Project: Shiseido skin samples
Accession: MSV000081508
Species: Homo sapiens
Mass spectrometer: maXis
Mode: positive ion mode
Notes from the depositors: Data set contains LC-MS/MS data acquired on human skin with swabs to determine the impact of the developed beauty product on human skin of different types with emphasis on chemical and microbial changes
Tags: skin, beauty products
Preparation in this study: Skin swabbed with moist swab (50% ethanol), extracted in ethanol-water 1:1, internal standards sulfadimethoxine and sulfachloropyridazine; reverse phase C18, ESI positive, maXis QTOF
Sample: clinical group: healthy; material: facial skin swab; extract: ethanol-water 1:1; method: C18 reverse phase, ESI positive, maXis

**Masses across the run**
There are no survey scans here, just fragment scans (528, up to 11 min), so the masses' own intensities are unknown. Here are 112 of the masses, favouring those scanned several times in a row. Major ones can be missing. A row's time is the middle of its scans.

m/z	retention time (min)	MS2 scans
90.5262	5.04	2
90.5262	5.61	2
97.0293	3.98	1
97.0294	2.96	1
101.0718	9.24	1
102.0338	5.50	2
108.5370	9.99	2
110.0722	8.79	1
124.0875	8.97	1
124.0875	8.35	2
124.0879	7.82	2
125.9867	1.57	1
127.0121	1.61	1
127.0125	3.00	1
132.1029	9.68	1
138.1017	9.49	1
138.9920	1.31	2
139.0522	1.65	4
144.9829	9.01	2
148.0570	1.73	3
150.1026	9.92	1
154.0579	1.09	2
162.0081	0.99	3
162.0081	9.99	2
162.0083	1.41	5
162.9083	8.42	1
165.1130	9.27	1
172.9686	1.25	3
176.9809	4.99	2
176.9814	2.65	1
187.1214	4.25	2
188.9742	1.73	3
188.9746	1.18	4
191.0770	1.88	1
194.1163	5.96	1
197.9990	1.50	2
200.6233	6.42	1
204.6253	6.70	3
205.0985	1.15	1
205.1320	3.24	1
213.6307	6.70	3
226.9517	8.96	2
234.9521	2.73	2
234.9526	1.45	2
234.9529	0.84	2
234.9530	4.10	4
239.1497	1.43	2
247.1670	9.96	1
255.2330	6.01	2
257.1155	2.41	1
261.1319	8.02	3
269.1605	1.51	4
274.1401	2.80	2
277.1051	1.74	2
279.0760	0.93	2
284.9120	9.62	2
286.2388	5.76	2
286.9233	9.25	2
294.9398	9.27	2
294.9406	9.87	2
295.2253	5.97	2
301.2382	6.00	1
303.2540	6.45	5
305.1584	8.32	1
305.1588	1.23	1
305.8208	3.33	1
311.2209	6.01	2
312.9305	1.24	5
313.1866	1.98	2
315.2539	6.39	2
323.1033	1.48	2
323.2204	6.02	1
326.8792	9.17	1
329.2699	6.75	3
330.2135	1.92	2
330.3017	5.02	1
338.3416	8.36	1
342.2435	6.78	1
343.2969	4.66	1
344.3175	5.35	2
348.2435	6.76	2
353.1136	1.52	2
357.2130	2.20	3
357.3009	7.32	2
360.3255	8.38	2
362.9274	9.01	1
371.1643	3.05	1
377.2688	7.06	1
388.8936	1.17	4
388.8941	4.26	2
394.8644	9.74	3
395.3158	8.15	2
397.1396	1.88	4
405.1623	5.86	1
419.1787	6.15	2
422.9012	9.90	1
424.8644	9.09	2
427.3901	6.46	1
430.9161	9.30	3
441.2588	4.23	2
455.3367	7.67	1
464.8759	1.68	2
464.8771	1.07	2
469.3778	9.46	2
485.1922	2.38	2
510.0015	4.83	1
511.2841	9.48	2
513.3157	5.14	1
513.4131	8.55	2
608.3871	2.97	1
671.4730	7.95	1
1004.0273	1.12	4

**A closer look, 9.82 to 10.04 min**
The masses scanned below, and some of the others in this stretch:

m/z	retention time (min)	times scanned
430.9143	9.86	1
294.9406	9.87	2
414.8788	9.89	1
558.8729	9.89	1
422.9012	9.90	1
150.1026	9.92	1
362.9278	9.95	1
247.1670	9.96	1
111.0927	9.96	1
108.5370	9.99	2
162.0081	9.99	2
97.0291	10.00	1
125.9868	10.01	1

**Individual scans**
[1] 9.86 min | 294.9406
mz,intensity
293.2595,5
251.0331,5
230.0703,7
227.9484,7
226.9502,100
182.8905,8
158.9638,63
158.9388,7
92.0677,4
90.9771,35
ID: Likely salt cluster ion.

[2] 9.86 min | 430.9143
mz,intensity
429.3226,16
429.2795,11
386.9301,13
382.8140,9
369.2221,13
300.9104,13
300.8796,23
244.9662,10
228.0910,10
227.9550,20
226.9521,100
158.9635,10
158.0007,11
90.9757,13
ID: Likely salt cluster ion. This scan alone may not settle the call.

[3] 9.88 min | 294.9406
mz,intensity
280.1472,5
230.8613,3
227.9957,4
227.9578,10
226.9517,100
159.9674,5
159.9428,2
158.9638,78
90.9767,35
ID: Likely salt cluster ion.

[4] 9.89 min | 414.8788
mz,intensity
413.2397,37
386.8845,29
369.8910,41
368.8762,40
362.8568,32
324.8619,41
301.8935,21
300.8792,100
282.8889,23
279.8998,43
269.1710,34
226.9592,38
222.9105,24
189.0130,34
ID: Precursor loses CO to 386.8845, CH2O2 to 368.8762. No confident formula. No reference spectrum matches.

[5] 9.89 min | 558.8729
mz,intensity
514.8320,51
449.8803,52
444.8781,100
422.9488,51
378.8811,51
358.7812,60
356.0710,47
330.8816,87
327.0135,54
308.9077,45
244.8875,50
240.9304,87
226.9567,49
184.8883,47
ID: No confident formula. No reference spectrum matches.

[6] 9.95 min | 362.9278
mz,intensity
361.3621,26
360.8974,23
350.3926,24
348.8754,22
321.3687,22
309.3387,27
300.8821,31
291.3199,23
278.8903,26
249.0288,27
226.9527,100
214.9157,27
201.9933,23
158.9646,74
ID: Likely salt cluster ion. This scan alone may not settle the call.

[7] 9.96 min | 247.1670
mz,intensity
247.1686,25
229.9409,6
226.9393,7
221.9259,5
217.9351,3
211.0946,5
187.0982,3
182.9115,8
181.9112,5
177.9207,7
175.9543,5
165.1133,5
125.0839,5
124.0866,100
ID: Ion formula probably C12H19N6+.
Fragment ions: m/z 124.0866 C6H10N3+; m/z 125.0839 C5H9N4+; m/z 165.1133 C8H13N4+ (C4H6N2 lost); m/z 247.1686 C12H19N6+ (precursor)

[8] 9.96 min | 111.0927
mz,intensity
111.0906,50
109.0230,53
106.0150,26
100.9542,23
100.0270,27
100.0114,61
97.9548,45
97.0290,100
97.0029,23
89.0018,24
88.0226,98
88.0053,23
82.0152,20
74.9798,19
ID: Ion formula probably C6H11N2+. This scan alone may not settle the call. Much of the strong signal is not assigned to this ion.

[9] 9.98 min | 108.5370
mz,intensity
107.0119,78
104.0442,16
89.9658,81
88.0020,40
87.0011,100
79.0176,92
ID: Likely inorganic or metal-containing ion. This scan alone may not settle the call.

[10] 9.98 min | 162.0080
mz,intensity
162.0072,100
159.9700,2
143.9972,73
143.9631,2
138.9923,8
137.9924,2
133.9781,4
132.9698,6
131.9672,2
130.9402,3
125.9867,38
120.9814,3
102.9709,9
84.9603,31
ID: Likely inorganic or metal-containing ion.

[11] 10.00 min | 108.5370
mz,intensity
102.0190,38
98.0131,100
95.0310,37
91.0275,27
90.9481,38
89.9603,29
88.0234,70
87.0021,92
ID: Likely inorganic or metal-containing ion. This scan alone may not settle the call.

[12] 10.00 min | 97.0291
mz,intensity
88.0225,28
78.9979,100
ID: Ion formula probably C5H5O2+. This scan alone may not settle the call.

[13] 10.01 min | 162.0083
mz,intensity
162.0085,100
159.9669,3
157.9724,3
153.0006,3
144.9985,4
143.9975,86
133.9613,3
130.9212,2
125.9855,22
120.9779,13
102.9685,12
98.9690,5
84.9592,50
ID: Likely inorganic or metal-containing ion.

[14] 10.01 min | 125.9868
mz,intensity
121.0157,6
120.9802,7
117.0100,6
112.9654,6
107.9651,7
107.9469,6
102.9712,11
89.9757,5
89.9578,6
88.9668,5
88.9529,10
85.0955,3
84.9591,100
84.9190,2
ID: Likely inorganic or metal-containing ion.

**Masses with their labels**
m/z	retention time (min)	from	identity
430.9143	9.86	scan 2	probably a salt cluster ion
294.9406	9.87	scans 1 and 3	probably a salt cluster ion
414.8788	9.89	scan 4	unknown
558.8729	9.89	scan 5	unknown
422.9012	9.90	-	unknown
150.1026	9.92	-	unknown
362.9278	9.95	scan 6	probably a salt cluster ion
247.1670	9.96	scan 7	tentatively C12H19N6+
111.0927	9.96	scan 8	tentatively C6H11N2+ (the spectrum may be mixed)
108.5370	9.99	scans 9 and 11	probably an inorganic or metal-containing ion
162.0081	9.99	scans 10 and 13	probably an inorganic or metal-containing ion
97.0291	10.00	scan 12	tentatively C5H5O2+
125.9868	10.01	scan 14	probably an inorganic or metal-containing ion